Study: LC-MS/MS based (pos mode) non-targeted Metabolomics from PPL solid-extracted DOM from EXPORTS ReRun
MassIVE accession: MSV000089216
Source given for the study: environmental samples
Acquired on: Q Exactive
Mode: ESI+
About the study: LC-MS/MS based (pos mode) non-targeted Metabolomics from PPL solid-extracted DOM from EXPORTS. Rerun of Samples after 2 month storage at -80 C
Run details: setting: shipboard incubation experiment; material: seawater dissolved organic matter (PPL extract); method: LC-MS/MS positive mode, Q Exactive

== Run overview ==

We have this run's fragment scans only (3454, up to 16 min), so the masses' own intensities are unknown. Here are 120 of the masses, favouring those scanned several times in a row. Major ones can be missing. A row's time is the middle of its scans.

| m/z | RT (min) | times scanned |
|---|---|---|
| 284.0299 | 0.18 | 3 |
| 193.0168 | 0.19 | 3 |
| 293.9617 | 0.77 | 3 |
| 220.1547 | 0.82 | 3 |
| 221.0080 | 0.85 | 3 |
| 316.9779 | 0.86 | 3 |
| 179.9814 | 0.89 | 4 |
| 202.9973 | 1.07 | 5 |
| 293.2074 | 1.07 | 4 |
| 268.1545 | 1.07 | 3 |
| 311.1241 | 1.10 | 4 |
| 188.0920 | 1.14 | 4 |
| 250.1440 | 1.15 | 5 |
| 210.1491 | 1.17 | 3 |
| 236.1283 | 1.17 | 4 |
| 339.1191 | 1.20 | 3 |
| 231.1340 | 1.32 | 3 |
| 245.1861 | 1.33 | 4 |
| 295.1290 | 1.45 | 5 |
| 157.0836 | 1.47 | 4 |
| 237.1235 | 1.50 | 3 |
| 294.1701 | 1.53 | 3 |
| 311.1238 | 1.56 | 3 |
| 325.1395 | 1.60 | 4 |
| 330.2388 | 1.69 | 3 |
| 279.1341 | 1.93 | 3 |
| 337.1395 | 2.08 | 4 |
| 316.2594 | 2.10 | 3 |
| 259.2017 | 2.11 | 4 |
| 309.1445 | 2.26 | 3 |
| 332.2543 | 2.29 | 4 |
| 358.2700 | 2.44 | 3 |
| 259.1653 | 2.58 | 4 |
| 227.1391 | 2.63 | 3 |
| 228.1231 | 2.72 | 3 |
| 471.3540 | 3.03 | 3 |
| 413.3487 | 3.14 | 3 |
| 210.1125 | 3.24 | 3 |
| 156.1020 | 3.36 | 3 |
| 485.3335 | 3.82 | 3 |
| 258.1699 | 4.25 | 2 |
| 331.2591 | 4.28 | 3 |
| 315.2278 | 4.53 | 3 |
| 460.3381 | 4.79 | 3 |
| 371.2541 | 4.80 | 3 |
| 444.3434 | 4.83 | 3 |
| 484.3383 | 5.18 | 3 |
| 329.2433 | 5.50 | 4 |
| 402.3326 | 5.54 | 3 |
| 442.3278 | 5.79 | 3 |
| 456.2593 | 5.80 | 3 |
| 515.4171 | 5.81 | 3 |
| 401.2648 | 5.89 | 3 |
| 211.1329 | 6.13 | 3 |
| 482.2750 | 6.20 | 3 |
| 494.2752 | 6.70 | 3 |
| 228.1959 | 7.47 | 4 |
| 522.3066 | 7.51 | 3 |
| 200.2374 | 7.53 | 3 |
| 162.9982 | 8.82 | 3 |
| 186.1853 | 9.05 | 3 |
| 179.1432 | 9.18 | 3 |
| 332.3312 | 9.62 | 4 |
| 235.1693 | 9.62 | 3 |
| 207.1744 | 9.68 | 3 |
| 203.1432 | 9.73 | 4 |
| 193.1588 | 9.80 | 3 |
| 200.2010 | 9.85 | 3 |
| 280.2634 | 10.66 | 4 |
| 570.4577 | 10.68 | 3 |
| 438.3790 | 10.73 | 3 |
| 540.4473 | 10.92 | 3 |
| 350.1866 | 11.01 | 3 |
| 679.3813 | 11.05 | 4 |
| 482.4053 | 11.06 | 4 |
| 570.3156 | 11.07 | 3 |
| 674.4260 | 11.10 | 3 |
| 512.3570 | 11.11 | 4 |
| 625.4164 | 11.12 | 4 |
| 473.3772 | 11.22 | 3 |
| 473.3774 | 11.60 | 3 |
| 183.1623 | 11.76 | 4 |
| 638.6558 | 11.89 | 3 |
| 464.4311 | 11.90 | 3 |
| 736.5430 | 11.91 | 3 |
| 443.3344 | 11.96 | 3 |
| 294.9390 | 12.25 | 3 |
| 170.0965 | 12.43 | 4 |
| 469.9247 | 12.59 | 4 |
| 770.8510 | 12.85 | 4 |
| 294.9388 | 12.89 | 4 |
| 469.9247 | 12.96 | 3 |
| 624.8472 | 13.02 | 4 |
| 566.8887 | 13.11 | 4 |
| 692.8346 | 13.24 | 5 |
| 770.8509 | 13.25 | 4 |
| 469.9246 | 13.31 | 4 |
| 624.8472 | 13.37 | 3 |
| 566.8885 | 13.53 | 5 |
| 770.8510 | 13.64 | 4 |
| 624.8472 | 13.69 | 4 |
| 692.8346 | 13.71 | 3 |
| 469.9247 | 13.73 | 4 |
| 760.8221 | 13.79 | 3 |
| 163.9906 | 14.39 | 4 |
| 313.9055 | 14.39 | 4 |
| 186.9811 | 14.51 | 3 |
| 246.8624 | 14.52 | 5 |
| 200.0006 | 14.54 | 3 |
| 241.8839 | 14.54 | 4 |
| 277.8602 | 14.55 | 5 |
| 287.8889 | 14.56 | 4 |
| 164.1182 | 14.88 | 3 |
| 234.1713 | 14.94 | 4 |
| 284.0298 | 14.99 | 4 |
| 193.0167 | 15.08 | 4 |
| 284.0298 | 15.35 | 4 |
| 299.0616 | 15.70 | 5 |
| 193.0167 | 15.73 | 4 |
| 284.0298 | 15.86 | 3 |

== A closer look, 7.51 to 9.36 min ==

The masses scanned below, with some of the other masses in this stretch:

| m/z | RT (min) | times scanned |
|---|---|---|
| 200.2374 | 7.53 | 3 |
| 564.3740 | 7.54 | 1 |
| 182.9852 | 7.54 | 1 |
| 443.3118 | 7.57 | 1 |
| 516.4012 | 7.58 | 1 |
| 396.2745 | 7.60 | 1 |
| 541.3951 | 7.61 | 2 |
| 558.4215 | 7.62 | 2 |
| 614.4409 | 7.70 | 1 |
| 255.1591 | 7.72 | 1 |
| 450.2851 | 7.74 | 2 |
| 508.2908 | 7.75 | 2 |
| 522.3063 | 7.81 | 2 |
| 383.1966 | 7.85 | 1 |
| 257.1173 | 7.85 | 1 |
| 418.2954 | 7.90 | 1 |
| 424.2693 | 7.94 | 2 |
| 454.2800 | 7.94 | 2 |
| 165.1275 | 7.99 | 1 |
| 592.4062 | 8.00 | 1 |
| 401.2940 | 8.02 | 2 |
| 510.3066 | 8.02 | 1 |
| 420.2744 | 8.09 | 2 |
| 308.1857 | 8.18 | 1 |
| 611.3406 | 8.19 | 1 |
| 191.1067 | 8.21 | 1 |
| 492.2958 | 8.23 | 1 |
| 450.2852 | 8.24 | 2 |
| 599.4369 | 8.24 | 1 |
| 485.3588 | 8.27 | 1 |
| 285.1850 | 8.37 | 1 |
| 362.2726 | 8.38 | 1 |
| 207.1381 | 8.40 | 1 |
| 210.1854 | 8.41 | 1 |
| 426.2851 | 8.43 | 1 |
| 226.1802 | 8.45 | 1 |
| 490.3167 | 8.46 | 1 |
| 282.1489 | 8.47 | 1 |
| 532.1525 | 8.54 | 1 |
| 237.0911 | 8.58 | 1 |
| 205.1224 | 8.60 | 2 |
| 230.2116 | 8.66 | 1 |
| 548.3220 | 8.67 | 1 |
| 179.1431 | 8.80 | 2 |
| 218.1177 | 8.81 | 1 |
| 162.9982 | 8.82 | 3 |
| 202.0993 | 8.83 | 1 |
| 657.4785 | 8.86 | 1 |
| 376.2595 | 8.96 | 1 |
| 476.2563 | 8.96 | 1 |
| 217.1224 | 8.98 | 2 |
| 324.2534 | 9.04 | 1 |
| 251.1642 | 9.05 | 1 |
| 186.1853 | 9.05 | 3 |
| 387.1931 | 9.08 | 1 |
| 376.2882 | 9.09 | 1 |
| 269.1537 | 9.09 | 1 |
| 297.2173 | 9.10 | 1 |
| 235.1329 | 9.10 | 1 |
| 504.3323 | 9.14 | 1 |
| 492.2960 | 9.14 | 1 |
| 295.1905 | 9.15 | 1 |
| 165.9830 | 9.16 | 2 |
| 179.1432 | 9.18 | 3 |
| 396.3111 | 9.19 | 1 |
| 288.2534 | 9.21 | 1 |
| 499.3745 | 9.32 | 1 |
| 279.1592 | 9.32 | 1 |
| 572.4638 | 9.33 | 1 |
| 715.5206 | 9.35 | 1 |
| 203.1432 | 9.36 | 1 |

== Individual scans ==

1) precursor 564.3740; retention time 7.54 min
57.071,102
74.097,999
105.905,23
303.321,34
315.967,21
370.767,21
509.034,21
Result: By mass alone: 74.097 C4H12N+. Ranked ion formulas (unconfirmed): C28H54NO10+, score 0.39. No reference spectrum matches.

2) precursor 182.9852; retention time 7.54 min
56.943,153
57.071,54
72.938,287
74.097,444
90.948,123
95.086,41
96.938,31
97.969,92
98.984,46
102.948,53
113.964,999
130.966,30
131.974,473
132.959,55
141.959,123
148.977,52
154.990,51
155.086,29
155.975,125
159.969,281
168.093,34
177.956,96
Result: Likely inorganic or metal-containing ion. (p = 0.80)

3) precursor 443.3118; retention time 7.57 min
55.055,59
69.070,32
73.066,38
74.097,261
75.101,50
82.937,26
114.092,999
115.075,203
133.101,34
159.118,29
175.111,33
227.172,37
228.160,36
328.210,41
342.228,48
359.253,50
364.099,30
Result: Tentative composition C23H43N2O6+. Another ion of the same compound would help confirm this. (p = 0.63).
Annotated peaks:
  m/z 342.228 C18H32NO5+
  m/z 115.075 C6H11O2+
  m/z 114.092 C6H12NO+
  m/z 74.097 C4H12N+
  m/z 55.055 C4H7+

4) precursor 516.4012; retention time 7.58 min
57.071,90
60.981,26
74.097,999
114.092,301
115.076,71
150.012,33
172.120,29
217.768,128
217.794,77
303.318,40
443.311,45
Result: By mass alone: 115.076 C6H11O2+, 114.092 C6H12NO+, 74.097 C4H12N+, 57.071 C4H9+. Ranked ion formulas (unconfirmed): C27H54N3O6+, score 0.18. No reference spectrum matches.

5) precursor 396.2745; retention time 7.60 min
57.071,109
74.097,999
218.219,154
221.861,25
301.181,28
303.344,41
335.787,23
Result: Composition C22H38NO5+; not identified further. (p = 0.96).
Annotated peaks:
  m/z 74.097 C4H12N+
  m/z 57.071 C4H9+

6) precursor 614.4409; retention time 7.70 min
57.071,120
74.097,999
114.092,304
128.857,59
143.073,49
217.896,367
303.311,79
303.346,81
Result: By mass alone: 114.092 C6H12NO+, 74.097 C4H12N+. Formula: undetermined. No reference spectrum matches.

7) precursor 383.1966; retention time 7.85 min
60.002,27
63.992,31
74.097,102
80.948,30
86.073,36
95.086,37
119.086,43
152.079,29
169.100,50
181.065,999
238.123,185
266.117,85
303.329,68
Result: C22H27N2O4+; most likely C22H26N2O4 as [M+H]+. No structure assigned. (p = 0.94).
Annotated peaks:
  m/z 238.123 C16H16NO+
  m/z 181.065 C13H9O+
  m/z 119.086 C9H11+
  m/z 74.097 C4H12N+

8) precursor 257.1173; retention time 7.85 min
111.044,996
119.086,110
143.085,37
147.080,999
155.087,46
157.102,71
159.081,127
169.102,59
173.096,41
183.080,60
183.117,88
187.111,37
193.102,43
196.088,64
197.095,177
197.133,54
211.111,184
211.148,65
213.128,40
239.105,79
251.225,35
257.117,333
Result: Composition C16H17O3+; not identified further. (p = 0.99).
Annotated peaks:
  m/z 257.117 C16H17O3+ precursor
  m/z 211.111 C15H15O+ (CH2O2 lost)
  m/z 193.102 C15H13+ (CH2O2 + H2O lost)
  m/z 183.117 C14H15+ (C2H2O3 lost)
  m/z 173.096 C12H13O+ (C4H4O2 lost)
  m/z 169.102 C13H13+ (C3H4O3 lost)
  m/z 159.081 C11H11O+ (C5H6O2 lost)
  m/z 157.102 C12H13+
  m/z 155.087 C12H11+
  m/z 147.080 C10H11O+
  m/z 119.086 C9H11+
  m/z 111.044 C6H7O2+

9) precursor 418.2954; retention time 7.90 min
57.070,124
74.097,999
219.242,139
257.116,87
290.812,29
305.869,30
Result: Ranked ion formulas (unconfirmed): C25H40NO4+, score 0.67. The first would be C25H39NO4 as [M+H]+. Under C25H40NO4+: fragments: 74.097 C4H12N+, 57.070 C4H9+. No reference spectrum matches.

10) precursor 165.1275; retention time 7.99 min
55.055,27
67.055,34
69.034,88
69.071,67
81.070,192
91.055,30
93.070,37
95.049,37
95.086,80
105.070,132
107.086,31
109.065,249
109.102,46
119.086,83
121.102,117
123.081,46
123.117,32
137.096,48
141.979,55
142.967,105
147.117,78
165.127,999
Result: Composition C11H17O+; not identified further. (p = 1.00).
Annotated peaks:
  m/z 165.127 C11H17O+ precursor
  m/z 147.117 C11H15+ (H2O lost)
  m/z 137.096 C9H13O+ (C2H4 lost)
  m/z 123.117 C9H15+ (C2H2O lost)
  m/z 123.081 C8H11O+ (C3H6 lost)
  m/z 121.102 C9H13+ (C2H4O lost)
  m/z 119.086 C9H11+ (C2H6O lost)
  m/z 109.102 C8H13+ (C3H4O lost)
  m/z 109.065 C7H9O+ (C4H8 lost)
  m/z 107.086 C8H11+ (C3H6O lost)
  m/z 105.070 C8H9+ (C3H8O lost)
  m/z 95.086 C7H11+ (C4H6O lost)
  m/z 95.049 C6H7O+ (C5H10 lost)
  m/z 93.070 C7H9+ (C4H8O lost)
  m/z 91.055 C7H7+ (C4H10O lost)
  m/z 81.070 C6H9+ (C5H8O lost)
  m/z 69.071 C5H9+ (C6H8O lost)
  m/z 69.034 C4H5O+ (C7H12 lost)
  m/z 67.055 C5H7+ (C6H10O lost)
  m/z 55.055 C4H7+

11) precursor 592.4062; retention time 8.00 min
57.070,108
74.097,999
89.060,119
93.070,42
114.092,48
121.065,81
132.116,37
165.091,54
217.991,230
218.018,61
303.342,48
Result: By mass alone: 121.065 C8H9O+, 89.060 C4H9O2+, 74.097 C4H12N+, 57.070 C4H9+. Formula: undetermined. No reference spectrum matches.

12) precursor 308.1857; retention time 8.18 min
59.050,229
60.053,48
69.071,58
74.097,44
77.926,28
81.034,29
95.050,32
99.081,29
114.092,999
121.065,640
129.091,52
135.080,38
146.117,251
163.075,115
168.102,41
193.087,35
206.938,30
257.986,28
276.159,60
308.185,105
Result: C17H26NO4+; most likely C17H25NO4 as [M+H]+. No structure assigned. (p = 0.90).
Chance of each structure for C17H25NO4 [M+H]+:
  0.13 COC(=O)CCCCCNC(=O)CCc1ccc(OC)cc1 (in silico)
  0.87 none of these
Annotated peaks:
  m/z 308.185 C17H26NO4+ precursor
  m/z 168.102 C9H14NO2+
  m/z 163.075 C10H11O2+
  m/z 146.117 C7H16NO2+
  m/z 129.091 C7H13O2+
  m/z 121.065 C8H9O+
  m/z 114.092 C6H12NO+
  m/z 74.097 C4H12N+
  m/z 69.071 C5H9+
  m/z 59.050 C3H7O+

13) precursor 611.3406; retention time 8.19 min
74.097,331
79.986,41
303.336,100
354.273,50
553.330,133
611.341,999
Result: Tentative composition C30H52NaO11+. Another ion of the same compound would help confirm this.

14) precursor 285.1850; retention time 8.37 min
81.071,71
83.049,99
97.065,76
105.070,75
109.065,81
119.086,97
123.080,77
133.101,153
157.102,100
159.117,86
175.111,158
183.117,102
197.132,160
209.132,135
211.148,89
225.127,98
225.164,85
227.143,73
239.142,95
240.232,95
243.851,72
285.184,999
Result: Composition C19H25O2+; not identified further. (p = 1.00).
Chance of each structure:
  0.25 Androsta-4,6-diene-3,17-dione, CC12CCC3C(C=CC4=CC(=O)CCC43C)C1CCC2=O as [M+H]+
  0.04 6beta-hydroxyandrost-4-ene-3,17-dione, CC12CCC3C(CC(O)C4=CC(=O)CCC43C)C1CCC2=O as [M+H-H2O]+
  0.03 CC12CCC3C4(C)CCC(=O)C=C4CCC3(O)C1CCC2=O as [M+H-H2O]+
  0.68 none of these
Annotated peaks:
  m/z 285.184 C19H25O2+ precursor
  m/z 227.143 C16H19O+ (C3H6O lost)
  m/z 225.164 C17H21+ (C2H4O2 lost)
  m/z 211.148 C16H19+ (C3H6O2 lost)
  m/z 197.132 C15H17+ (C4H8O2 lost)
  m/z 183.117 C14H15+
  m/z 175.111 C12H15O+
  m/z 159.117 C12H15+
  m/z 157.102 C12H13+
  m/z 133.101 C10H13+
  m/z 123.080 C8H11O+
  m/z 119.086 C9H11+
  m/z 109.065 C7H9O+
  m/z 105.070 C8H9+
  m/z 97.065 C6H9O+
  m/z 83.049 C5H7O+
  m/z 81.071 C6H9+

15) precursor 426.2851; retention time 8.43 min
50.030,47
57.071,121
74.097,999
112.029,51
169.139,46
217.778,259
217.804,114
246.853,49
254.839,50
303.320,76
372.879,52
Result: Tentative composition C23H40NO6+. This scan alone may not settle the call. (p = 0.75).
Annotated peaks:
  m/z 74.097 C4H12N+
  m/z 57.071 C4H9+

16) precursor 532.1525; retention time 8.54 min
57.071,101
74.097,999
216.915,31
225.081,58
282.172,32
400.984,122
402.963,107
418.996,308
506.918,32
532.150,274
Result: By mass alone: 74.097 C4H12N+, 57.071 C4H9+. Formula: undetermined. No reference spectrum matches.

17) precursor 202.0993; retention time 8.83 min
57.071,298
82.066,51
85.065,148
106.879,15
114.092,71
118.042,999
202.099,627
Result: By mass alone: 114.092 C6H12NO+, 85.065 C5H9O+, 82.066 C5H8N+. Formula: undetermined. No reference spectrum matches.

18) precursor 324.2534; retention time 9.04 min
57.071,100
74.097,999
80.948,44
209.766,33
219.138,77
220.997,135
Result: Composition C19H34NO3+; not identified further. (p = 0.98).
Annotated peaks:
  m/z 74.097 C4H12N+
  m/z 57.071 C4H9+

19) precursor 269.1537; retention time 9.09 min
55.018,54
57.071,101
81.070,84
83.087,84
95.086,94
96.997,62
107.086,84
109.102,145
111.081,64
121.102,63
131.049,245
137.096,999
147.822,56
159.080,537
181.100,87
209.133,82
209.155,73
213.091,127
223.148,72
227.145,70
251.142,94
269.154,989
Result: Composition C18H21O2+; not identified further. (p = 0.99).
Annotated peaks:
  m/z 269.154 C18H21O2+ precursor
  m/z 227.145 C16H19O+ (C2H2O lost)
  m/z 223.148 C17H19+ (CH2O2 lost)
  m/z 213.091 C14H13O2+ (C4H8 lost)
  m/z 209.133 C16H17+ (C2H4O2 lost)
  m/z 159.080 C11H11O+
  m/z 137.096 C9H13O+
  m/z 131.049 C9H7O+
  m/z 121.102 C9H13+
  m/z 111.081 C7H11O+
  m/z 109.102 C8H13+
  m/z 107.086 C8H11+
  m/z 95.086 C7H11+
  m/z 83.087 C6H11+
  m/z 81.070 C6H9+
  m/z 57.071 C4H9+
  m/z 55.018 C3H3O+

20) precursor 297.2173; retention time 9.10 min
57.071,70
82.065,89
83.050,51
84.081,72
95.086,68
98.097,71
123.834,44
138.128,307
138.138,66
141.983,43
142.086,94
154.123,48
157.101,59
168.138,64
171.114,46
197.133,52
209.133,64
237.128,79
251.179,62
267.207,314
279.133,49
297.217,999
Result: Composition C16H29N2O3+; not identified further. This scan alone may not settle the call. (p = 0.93).
Annotated peaks:
  m/z 297.217 C16H29N2O3+ precursor
  m/z 267.207 C15H27N2O2+ (CH2O lost)
  m/z 197.133 C15H17+
  m/z 171.114 C8H15N2O2+
  m/z 157.101 C12H13+
  m/z 154.123 C9H16NO+
  m/z 142.086 C7H12NO2+
  m/z 138.128 C9H16N+
  m/z 98.097 C6H12N+
  m/z 95.086 C7H11+
  m/z 84.081 C5H10N+
  m/z 83.050 C5H7O+
  m/z 82.065 C5H8N+
  m/z 57.071 C4H9+

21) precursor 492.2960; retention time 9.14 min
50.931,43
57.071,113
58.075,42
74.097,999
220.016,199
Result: By mass alone: 74.097 C4H12N+. Ranked ion formulas (unconfirmed): C27H42NO7+, score 0.37. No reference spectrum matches.

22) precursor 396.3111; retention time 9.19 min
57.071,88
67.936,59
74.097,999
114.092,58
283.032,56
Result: Composition C23H42NO4+; not identified further. (p = 0.94).
Annotated peaks:
  m/z 114.092 C6H12NO+
  m/z 74.097 C4H12N+
  m/z 57.071 C4H9+

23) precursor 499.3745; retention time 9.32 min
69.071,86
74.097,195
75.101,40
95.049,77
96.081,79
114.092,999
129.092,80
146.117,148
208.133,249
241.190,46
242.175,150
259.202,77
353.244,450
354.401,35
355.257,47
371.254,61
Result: C27H51N2O6+; most likely C27H50N2O6 as [M+H]+. No structure assigned. (p = 0.86).
Annotated peaks:
  m/z 353.244 C19H33N2O4+
  m/z 259.202 C13H27N2O3+
  m/z 208.133 C12H18NO2+
  m/z 146.117 C7H16NO2+
  m/z 129.092 C7H13O2+
  m/z 114.092 C6H12NO+
  m/z 96.081 C6H10N+
  m/z 95.049 C6H7O+
  m/z 74.097 C4H12N+
  m/z 69.071 C5H9+

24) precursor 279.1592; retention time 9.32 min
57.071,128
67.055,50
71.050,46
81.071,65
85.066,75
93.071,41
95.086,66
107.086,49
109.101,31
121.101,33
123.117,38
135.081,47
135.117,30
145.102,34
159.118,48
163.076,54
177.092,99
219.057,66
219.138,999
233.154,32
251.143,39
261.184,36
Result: Composition C16H23O4+; not identified further. (p = 1.00).
Annotated peaks:
  m/z 219.138 C14H19O2+ (C2H4O2 lost)
  m/z 177.092 C11H13O2+
  m/z 163.076 C10H11O2+
  m/z 159.118 C12H15+
  m/z 135.081 C9H11O+
  m/z 107.086 C8H11+
  m/z 95.086 C7H11+
  m/z 93.071 C7H9+
  m/z 85.066 C5H9O+
  m/z 81.071 C6H9+
  m/z 71.050 C4H7O+
  m/z 67.055 C5H7+
  m/z 57.071 C4H9+

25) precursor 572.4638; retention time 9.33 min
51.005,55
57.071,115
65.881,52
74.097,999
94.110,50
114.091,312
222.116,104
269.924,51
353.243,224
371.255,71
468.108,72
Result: By mass alone: 114.091 C6H12NO+, 74.097 C4H12N+. Formula: undetermined. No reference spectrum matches.

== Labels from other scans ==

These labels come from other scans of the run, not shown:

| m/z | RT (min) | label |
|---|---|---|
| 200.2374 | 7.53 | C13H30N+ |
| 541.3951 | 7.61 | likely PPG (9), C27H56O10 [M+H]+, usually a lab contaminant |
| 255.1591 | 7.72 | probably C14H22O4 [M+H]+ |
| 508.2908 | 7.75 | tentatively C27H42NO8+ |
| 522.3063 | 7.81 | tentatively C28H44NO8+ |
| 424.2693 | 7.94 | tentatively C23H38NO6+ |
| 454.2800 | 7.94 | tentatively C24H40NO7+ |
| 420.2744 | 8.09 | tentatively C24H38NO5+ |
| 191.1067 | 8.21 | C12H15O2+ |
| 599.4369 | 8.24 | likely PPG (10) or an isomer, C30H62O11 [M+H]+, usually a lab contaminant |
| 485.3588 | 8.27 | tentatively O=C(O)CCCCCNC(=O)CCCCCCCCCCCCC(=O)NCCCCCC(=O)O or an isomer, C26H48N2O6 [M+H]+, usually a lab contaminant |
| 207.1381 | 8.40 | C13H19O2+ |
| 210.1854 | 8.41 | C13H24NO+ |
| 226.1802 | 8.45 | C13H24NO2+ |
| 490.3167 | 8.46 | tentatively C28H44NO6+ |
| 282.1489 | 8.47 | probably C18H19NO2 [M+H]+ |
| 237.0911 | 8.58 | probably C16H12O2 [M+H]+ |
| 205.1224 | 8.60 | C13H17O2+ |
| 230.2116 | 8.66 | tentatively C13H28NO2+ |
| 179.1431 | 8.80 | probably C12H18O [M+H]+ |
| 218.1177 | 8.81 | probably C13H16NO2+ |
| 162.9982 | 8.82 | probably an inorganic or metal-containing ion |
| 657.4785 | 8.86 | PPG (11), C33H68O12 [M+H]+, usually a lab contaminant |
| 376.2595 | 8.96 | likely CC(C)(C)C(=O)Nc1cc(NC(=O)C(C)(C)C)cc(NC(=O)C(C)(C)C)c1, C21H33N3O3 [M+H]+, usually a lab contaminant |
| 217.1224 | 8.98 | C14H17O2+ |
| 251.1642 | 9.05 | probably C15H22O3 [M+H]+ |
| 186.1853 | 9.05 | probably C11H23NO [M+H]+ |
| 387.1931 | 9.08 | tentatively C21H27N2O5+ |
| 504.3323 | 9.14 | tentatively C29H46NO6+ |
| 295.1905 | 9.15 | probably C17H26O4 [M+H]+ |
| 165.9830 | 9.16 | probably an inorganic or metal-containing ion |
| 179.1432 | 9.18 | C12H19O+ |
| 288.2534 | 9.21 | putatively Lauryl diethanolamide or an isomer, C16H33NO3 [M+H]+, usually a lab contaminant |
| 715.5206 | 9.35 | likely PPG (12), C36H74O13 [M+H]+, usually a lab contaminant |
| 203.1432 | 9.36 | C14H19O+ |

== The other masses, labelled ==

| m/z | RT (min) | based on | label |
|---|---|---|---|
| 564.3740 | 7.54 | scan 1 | no label |
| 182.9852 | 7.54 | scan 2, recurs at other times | probably an inorganic or metal-containing ion (perhaps background, or a peak's tail) |
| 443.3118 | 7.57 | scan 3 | tentatively C23H43N2O6+ |
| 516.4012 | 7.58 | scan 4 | no label |
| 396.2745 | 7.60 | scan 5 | C22H38NO5+ |
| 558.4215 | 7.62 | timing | probably [M+NH4]+ of the molecule that gives 541.3951 (likely PPG (9)), usually a lab contaminant |
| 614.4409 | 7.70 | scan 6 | no label |
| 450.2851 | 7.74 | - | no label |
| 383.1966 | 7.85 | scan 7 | probably C22H26N2O4 [M+H]+ |
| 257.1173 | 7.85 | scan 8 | C16H17O3+ |
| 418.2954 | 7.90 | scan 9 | no label |
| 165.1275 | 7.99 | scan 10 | C11H17O+ |
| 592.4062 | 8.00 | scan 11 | no label |
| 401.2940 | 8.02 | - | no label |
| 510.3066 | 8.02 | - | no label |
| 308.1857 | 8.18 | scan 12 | probably C17H25NO4 [M+H]+ |
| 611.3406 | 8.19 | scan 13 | tentatively C30H52NaO11+ |
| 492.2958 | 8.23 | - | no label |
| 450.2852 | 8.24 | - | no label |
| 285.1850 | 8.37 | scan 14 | C19H25O2+ |
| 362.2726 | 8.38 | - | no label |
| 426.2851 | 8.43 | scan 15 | tentatively C23H40NO6+ |
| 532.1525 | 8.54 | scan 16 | no label |
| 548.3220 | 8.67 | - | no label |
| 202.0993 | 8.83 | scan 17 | no label |
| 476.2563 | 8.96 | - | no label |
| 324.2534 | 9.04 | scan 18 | C19H34NO3+ |
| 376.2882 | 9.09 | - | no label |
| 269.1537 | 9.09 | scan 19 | C18H21O2+ |
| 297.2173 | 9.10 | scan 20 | probably C16H29N2O3+ |
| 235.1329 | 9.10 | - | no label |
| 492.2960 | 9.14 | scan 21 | no label |
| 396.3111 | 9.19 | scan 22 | C23H42NO4+ |
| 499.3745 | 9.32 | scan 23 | probably C27H50N2O6 [M+H]+ |
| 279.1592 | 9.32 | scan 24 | C16H23O4+ |
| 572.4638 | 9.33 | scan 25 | no label |

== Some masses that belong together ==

- At 7.61 min, 2 masses probably come from one molecule, likely PPG (9) (C27H56O10), usually a lab contaminant: 541.3951 [M+H]+ and 558.4215 [M+NH4]+.